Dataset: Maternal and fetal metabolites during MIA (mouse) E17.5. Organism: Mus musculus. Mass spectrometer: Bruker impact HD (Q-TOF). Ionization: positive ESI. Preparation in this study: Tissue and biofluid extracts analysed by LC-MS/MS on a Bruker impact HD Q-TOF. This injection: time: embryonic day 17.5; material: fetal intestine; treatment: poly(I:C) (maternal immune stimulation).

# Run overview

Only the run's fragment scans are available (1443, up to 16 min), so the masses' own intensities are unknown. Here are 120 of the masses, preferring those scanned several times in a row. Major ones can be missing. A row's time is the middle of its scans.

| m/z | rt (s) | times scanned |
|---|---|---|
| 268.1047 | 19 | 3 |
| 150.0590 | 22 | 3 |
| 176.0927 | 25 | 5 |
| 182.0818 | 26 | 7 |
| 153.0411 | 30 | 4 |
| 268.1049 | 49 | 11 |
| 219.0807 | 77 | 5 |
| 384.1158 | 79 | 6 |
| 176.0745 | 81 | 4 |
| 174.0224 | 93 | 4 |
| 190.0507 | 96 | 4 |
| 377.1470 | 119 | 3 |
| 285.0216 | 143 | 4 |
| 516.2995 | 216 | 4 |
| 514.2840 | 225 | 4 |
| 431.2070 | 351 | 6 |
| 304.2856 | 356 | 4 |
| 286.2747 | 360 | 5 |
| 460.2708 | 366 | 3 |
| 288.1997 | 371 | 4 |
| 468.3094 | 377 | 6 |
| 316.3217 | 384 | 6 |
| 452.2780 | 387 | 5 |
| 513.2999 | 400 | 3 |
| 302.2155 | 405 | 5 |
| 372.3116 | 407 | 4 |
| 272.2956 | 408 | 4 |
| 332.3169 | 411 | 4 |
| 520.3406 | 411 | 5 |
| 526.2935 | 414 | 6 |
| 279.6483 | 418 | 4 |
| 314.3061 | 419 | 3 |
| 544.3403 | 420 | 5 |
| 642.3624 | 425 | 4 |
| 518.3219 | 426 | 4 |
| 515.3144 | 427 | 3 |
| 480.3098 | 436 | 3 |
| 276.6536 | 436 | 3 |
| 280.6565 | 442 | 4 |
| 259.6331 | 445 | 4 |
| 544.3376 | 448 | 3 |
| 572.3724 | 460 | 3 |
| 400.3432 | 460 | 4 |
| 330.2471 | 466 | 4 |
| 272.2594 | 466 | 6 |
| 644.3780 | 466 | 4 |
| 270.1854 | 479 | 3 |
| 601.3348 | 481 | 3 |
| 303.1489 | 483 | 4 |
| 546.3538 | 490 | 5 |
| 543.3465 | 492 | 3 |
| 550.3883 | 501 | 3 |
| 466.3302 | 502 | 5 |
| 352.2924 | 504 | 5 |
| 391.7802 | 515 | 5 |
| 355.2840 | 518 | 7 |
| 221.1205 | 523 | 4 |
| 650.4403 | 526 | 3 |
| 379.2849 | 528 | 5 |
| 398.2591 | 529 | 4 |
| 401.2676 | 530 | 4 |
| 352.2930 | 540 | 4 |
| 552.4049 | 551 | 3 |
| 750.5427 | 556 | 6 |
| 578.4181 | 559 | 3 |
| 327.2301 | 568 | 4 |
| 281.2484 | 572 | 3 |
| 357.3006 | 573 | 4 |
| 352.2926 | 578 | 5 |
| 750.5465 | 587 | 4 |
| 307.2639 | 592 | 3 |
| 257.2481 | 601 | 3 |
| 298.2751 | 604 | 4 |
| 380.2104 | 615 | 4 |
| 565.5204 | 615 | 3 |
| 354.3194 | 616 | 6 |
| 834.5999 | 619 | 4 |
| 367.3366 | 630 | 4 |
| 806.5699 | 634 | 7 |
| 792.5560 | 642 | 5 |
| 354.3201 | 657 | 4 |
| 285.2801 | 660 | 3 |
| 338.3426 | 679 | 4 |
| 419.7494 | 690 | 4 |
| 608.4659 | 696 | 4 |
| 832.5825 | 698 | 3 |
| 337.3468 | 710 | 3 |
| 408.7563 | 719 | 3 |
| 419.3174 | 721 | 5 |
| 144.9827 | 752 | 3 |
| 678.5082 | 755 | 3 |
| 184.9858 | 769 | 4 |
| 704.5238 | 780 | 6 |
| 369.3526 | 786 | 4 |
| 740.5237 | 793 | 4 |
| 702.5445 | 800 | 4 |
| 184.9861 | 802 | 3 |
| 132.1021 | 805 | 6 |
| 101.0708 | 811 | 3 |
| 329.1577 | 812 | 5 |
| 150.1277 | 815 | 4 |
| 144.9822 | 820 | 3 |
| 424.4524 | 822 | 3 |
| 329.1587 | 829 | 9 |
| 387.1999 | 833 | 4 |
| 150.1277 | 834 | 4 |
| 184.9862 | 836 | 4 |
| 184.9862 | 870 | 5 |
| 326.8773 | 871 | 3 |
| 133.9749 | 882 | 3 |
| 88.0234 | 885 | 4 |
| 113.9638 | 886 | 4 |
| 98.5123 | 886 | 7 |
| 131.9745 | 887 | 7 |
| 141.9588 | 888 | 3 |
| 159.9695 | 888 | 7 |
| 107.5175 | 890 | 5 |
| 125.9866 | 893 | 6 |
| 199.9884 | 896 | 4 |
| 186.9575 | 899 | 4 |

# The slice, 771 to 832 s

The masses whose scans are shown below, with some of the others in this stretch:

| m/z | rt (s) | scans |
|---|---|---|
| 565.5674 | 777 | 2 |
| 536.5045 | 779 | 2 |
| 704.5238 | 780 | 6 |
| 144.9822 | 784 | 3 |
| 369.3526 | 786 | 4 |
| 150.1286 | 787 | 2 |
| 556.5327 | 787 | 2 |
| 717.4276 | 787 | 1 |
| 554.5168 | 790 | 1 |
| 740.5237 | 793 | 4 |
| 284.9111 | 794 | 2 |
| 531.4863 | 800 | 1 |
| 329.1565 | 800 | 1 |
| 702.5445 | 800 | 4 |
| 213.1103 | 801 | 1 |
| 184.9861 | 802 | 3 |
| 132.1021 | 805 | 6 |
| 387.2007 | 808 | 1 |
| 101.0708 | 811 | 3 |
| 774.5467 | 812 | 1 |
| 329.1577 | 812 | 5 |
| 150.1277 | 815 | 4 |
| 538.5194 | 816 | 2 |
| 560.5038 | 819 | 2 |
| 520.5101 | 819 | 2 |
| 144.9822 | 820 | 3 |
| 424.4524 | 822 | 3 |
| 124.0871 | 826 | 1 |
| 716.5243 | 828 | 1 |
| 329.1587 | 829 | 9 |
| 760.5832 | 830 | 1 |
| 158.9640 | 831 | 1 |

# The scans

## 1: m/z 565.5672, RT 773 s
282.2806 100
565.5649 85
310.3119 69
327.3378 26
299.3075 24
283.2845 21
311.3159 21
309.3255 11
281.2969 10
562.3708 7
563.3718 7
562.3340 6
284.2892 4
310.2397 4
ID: Tentatively N-[2-(hexadecanoylamino)ethyl]octadecanamide, CCCCCCCCCCCCCCCCCC(=O)NCCNC(=O)CCCCCCCCCCCCCCC or a related isomer (C36H72N2O2, [M+H]+).
Possible structures for C36H72N2O2 [M+H]+ (probability):
N-[2-(hexadecanoylamino)ethyl]octadecanamide, CCCCCCCCCCCCCCCCCC(=O)NCCNC(=O)CCCCCCCCCCCCCCC, p=41%
not listed, p=59%
Peak formulas, by exact mass:
565.5649 precursor
327.3378 C20H43N2O+
310.3119 C20H40NO+
309.3255 C20H41N2+
299.3075 C18H39N2O+
282.2806 C18H36NO+
281.2969 C18H37N2+

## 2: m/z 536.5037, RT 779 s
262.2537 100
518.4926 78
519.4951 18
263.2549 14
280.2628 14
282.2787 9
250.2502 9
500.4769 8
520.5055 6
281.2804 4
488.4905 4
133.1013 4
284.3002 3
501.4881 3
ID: C34H66NO3+; most likely C34H65NO3 as [M+H]+. No structure assigned. Likely class: Sphingolipids.
Peak formulas, by exact mass:
518.4926 C34H64NO2+ (H2O lost)
282.2787 C18H36NO+
280.2628 C18H34NO+
262.2537 C18H32N+
133.1013 C10H13+

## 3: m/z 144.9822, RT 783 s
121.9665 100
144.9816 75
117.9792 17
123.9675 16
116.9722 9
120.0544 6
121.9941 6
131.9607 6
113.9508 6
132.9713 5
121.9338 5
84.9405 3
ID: Likely inorganic or metal-containing ion.

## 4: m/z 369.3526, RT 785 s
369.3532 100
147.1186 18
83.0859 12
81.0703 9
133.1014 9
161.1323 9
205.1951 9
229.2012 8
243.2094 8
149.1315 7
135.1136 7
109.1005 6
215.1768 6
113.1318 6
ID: Composition C27H45+; not identified further.

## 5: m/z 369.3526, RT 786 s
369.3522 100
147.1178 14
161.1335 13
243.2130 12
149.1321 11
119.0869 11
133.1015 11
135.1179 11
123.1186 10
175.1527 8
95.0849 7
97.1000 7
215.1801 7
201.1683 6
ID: Tentatively Cholesterol, CC(C)CCCC(C)C1CCC2C3CC=C4CC(O)CCC4(C)C3CCC12C or a related isomer (C27H46O, [M+H-H2O]+). Likely class: Steroids and steroid derivatives.
Possible structures (probability):
Cholesterol, CC(C)CCCC(C)C1CCC2C3CC=C4CC(O)CCC4(C)C3CCC12C as [M+H-H2O]+, p=16%
CC(C)CCCC(C)C1CCC2C3C=CC4=CCCCC4(C)C3CCC12C as [M+H]+, p=12%
CC(C)CCCC(C)C1CCC2C3C(O)CC4=CCCCC4(C)C3CCC12C as [M+H-H2O]+, p=11%
CCCCCCC(C)C1CCC2C3CC=C4CC(O)CCC4(C)C3CCC12C as [M+H-H2O]+, p=9%
CCC(C)(C)CC(C)C1CCC2C3CC=C4CC(O)CCC4(C)C3CCC12C as [M+H-H2O]+, p=6%
not listed, p=46%
Peak formulas, by exact mass:
369.3522 precursor
215.1801 C16H23+
161.1335 C12H17+
149.1321 C11H17+
147.1178 C11H15+
135.1179 C10H15+
133.1015 C10H13+
95.0849 C7H11+

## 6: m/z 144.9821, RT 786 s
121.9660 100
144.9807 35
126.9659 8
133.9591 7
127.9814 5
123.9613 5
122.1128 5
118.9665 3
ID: Likely inorganic or metal-containing ion.

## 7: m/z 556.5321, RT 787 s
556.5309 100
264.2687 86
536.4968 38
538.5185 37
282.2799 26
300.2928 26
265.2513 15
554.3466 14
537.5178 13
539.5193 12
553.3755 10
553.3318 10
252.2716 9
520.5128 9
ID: A weak lead: Cer 34:0;O3, C34H69NO4, [M+H]+. This scan alone may not settle the call.
Peak formulas, by exact mass:
556.5309 precursor
538.5185 C34H68NO3+ (H2O lost)
520.5128 C34H66NO2+ (2 H2O lost)
282.2799 C18H36NO+
264.2687 C18H34N+

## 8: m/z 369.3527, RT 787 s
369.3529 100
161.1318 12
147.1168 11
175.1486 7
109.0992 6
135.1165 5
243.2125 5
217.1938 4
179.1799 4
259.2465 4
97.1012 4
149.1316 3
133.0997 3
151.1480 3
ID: Composition C27H45+; not identified further.

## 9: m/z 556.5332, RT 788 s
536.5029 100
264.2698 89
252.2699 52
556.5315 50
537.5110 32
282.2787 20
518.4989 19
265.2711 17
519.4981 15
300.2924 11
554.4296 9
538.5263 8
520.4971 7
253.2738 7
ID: Ion formula probably C34H70NO4+. This scan alone may not settle the call.
Peak formulas, by exact mass:
556.5315 precursor
282.2787 C18H36NO+
264.2698 C18H34N+
252.2699 C17H34N+

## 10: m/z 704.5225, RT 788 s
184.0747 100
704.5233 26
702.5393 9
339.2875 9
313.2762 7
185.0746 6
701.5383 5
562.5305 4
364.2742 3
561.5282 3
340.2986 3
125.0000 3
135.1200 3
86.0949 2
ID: PC 30:1, C38H74NO8P, [M+H]+; phosphatidylcholine by its class-specific fragments.
Peak formulas, by exact mass:
704.5233 precursor
313.2762 C19H37O3+
184.0747 C5H15NO4P+

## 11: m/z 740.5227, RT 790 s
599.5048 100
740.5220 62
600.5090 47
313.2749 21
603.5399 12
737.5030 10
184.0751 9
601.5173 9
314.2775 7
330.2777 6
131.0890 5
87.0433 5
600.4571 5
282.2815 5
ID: Composition C41H75NO8P+; not identified further. This scan alone may not settle the call.
Peak formulas, by exact mass:
601.5173 C39H69O4+
599.5048 C39H67O4+
313.2749 C19H37O3+
87.0433 C4H7O2+

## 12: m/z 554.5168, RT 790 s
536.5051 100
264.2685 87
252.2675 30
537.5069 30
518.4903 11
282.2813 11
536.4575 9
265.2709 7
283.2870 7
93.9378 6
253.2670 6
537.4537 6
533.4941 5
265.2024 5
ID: A weak lead: Cer 34:1;O3, C34H67NO4, [M+H]+. This scan alone may not settle the call.
Peak formulas, by exact mass:
536.5051 C34H66NO3+ (H2O lost)
282.2813 C18H36NO+
264.2685 C18H34N+

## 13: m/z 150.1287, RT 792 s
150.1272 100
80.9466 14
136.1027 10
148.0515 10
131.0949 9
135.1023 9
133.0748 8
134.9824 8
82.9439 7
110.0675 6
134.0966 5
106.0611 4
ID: Ion formula probably C10H16N+. This scan alone may not settle the call.

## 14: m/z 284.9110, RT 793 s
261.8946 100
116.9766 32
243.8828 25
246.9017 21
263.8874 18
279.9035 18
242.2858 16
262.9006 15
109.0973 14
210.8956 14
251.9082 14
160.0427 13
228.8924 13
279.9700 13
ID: Likely inorganic or metal-containing ion.

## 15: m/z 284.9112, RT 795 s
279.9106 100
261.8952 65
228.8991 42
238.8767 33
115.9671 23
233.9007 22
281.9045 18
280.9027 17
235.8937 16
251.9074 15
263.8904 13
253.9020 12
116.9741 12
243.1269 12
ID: Likely inorganic or metal-containing ion.

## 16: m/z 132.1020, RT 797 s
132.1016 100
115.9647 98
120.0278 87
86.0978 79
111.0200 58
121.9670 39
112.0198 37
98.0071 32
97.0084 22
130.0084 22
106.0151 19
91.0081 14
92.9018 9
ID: Composition C6H14NO2+; not identified further. Much of the strong signal is not assigned to this ion.

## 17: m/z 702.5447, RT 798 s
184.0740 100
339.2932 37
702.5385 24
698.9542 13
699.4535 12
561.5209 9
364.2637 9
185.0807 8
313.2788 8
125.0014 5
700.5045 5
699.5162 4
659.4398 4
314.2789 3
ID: Ion formula probably C39H77NO7P+. This scan alone may not settle the call.
Peak formulas, by exact mass:
702.5385 precursor
339.2932 C24H37N+•
185.0807 C9H13O4+
184.0740 C5H15NO4P+

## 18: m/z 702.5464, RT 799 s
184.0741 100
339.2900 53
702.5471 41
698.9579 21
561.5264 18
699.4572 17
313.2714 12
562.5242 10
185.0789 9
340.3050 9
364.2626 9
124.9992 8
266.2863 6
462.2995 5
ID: Ion formula probably C39H77NO7P+. This scan alone may not settle the call.
Peak formulas, by exact mass:
702.5471 precursor
561.5264 C37H69O3+
462.2995 C23H45NO6P+
339.2900 C21H39O3+
266.2863 C18H36N+
184.0741 C5H15NO4P+
124.9992 C2H6O4P+

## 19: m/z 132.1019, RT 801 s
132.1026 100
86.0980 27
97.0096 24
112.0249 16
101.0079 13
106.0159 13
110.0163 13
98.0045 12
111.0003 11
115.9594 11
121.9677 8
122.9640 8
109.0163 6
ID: Composition C6H14NO2+; not identified further.

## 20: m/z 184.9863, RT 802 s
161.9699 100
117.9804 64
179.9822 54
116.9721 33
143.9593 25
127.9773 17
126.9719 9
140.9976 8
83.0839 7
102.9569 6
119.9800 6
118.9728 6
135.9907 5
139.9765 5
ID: Likely inorganic or metal-containing ion.

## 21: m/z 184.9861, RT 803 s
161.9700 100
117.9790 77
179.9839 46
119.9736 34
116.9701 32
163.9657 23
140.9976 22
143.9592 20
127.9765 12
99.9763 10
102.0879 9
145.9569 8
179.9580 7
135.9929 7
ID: Likely inorganic or metal-containing ion.

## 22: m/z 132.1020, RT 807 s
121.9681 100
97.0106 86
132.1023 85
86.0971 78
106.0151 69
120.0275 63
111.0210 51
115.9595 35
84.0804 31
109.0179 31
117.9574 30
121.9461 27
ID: C6H14NO2+; most likely C6H13NO2 as [M+H]+. No structure assigned. Much of the strong signal is not assigned to this ion.

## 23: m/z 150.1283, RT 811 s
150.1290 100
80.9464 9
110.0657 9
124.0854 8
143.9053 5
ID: Ion formula probably C10H16N+. This scan alone may not settle the call.

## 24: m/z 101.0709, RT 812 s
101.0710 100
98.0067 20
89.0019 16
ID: Ion formula probably C4H9N2O+. This scan alone may not settle the call.

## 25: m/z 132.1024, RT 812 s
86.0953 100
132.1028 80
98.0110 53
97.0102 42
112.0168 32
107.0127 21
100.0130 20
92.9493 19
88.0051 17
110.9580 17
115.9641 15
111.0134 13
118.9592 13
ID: Composition C6H14NO2+; not identified further. Much of the strong signal is not assigned to this ion.

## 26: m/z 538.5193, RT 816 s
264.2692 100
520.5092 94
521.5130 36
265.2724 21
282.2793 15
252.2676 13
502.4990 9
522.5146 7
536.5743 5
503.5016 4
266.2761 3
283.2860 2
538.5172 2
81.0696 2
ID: ceramide; Cer 18:1;O2/16:0; C34H67NO3; [M+H]+.
Peak formulas, by exact mass:
538.5172 precursor
520.5092 C34H66NO2+ (H2O lost)
502.4990 C34H64NO+ (2 H2O lost)
282.2793 C18H36NO+
264.2692 C18H34N+

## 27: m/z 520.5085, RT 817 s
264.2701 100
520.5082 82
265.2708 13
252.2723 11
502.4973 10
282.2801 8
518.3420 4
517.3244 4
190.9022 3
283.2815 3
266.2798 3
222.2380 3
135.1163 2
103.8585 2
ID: Comes out with scan 26, and together they fit one molecule, C34H67NO3, as [M+H]+ there and [M+H-H2O]+ here. The ion is then C34H66NO2+.
Peak formulas, by exact mass:
520.5082 precursor
502.4973 C34H64NO+ (H2O lost)
282.2801 C18H36NO+
264.2701 C18H34N+

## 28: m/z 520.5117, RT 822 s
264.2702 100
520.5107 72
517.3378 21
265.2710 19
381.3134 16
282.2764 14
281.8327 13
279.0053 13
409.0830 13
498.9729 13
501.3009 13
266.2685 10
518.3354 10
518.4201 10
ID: Elutes with scan 26, and together they fit one molecule, C34H67NO3, as [M+H]+ there and [M+H-H2O]+ here. Level 3: Cer 18:1;O2/16:0 | C34H67NO3 | [M+H-H2O]+.
Peak formulas, by exact mass:
520.5107 precursor
264.2702 C18H34N+

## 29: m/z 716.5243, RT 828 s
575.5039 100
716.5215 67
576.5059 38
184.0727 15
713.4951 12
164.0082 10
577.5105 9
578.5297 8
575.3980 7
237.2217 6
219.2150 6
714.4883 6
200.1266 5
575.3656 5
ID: Composition C39H75NO8P+; not identified further.
Peak formulas, by exact mass:
716.5215 precursor
575.5039 C37H67O4+
237.2217 C16H29O+
184.0727 C5H15NO4P+

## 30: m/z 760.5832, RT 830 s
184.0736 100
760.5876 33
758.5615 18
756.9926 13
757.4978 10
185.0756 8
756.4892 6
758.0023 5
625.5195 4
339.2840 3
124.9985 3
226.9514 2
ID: Level 3: PC 34:1 | C42H82NO8P | [M+H]+.
Peak formulas, by exact mass:
760.5876 precursor
184.0736 C5H15NO4P+

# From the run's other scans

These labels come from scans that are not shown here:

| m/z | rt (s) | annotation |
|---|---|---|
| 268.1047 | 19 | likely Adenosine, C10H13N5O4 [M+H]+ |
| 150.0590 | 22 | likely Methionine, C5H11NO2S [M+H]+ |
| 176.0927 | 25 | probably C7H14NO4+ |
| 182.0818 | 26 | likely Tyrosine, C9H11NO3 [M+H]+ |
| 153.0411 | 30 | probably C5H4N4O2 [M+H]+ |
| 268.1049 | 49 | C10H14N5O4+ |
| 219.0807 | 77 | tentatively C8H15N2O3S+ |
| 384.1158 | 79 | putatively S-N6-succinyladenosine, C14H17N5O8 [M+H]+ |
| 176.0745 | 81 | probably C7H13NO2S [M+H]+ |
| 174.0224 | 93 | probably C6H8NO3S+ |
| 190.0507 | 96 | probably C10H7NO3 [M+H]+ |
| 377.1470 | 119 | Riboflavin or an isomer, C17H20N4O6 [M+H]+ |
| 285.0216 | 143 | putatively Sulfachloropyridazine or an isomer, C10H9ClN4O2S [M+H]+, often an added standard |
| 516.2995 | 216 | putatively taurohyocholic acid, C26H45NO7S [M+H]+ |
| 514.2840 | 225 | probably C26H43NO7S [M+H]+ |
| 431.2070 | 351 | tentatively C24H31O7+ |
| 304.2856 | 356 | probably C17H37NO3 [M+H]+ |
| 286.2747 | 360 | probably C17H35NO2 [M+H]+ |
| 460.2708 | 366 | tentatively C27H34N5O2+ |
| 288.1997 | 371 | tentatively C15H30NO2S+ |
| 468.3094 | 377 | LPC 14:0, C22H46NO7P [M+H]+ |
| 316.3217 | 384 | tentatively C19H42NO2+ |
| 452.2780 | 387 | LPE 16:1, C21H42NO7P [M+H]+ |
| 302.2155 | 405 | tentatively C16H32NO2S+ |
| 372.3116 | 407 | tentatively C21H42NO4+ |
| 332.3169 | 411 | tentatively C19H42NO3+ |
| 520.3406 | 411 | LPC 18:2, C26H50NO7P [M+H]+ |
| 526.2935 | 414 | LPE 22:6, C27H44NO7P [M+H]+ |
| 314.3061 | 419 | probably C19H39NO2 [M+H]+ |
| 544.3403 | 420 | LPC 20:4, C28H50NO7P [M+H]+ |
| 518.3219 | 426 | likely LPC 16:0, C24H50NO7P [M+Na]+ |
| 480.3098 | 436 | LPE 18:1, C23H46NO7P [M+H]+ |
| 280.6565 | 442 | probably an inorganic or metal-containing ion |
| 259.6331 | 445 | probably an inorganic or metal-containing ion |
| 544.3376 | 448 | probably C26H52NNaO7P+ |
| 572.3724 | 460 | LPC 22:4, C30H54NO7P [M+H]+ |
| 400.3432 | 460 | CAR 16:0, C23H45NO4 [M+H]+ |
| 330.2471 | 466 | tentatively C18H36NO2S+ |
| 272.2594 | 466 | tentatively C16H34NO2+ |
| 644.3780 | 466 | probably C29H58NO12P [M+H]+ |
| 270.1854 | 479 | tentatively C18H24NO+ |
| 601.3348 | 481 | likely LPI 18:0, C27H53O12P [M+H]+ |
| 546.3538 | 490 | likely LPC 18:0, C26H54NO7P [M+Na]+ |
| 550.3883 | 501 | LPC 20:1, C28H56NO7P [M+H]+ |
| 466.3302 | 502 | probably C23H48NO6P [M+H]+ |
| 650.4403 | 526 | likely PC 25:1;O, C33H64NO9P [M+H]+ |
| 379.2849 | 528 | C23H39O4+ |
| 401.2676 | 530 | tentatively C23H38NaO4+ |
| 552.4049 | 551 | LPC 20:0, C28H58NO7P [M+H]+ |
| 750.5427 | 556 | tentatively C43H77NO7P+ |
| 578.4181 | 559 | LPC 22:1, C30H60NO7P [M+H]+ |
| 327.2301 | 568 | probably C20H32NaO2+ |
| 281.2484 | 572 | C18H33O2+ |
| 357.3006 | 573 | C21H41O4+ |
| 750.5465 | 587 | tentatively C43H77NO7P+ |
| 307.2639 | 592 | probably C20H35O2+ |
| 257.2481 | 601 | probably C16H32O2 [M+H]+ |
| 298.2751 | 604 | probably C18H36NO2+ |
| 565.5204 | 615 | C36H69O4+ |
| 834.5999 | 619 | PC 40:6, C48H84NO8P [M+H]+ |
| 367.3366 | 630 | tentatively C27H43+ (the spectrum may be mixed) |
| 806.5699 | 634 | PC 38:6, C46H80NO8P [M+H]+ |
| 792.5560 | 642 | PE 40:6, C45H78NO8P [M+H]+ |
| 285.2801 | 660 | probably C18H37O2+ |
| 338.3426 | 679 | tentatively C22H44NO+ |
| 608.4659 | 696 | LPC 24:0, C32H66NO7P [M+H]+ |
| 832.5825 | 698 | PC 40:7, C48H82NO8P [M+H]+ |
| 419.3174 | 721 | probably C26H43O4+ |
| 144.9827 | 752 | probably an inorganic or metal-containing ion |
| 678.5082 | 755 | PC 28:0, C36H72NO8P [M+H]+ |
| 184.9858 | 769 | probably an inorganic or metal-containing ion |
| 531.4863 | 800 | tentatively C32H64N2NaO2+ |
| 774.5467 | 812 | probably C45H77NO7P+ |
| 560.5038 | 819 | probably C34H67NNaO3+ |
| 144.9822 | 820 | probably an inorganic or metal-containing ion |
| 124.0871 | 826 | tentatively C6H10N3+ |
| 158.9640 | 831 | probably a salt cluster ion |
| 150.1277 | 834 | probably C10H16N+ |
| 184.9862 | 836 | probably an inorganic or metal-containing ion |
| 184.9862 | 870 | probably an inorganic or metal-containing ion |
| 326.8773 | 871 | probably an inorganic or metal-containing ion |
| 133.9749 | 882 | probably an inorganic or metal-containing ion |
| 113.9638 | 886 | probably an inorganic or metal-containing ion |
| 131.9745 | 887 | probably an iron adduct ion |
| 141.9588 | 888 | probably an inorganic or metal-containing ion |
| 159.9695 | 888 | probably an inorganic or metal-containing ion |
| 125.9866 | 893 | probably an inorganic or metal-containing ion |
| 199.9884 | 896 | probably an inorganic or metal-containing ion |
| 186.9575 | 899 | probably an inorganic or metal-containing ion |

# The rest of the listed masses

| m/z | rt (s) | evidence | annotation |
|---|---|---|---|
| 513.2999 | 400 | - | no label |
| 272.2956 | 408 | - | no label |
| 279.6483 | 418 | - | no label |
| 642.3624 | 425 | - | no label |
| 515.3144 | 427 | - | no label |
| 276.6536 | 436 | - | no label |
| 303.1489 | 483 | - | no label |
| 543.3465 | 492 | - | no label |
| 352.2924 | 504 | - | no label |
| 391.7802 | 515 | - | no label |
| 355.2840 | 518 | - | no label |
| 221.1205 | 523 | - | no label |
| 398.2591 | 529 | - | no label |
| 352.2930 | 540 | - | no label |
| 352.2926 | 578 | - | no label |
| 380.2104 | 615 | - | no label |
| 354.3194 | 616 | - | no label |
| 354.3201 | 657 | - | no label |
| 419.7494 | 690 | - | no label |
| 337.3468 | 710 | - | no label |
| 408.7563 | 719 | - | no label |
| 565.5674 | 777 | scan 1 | tentatively N-[2-(hexadecanoylamino)ethyl]octadecanamide or an isomer, C36H72N2O2 [M+H]+, usually a lab contaminant |
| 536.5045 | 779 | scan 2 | probably C34H65NO3 [M+H]+ |
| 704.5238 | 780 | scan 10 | PC 30:1, C38H74NO8P [M+H]+ |
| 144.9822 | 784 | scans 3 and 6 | probably an inorganic or metal-containing ion |
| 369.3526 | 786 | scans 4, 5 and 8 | tentatively Cholesterol or an isomer, C27H46O [M+H-H2O]+ |
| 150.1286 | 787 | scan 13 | tentatively C10H16N+ |
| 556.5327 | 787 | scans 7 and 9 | tentatively Cer 34:0;O3, C34H69NO4 [M+H]+ |
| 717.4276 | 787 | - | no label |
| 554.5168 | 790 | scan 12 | tentatively Cer 34:1;O3, C34H67NO4 [M+H]+ |
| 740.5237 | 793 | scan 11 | probably C41H75NO8P+ |
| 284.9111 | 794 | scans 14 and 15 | probably an inorganic or metal-containing ion |
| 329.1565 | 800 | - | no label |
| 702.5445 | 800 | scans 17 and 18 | tentatively C39H77NO7P+ |
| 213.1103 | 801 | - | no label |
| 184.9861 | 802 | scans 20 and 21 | probably an inorganic or metal-containing ion |
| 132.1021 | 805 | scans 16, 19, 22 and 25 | probably C6H13NO2 [M+H]+ (the spectrum may be mixed) |
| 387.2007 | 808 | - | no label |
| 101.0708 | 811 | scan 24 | tentatively C4H9N2O+ |
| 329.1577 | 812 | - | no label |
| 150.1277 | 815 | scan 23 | tentatively C10H16N+ |
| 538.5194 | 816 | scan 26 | Cer 18:1;O2/16:0, C34H67NO3 [M+H]+ |
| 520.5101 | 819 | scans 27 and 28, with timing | probably [M+H-H2O]+ of the molecule that gives 538.5194 (Cer 18:1;O2/16:0) |
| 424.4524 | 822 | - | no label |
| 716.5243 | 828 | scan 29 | C39H75NO8P+ |
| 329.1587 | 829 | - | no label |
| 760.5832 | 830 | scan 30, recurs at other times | PC 34:1, C42H82NO8P [M+H]+ (perhaps background, or a peak's tail) |
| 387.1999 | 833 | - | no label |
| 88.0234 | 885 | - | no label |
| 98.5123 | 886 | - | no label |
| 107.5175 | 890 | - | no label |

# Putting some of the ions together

- At 816 s, 2 masses probably come from one molecule, Cer 18:1;O2/16:0 (C34H67NO3): 538.5194 [M+H]+ and 520.5101 [M+H-H2O]+.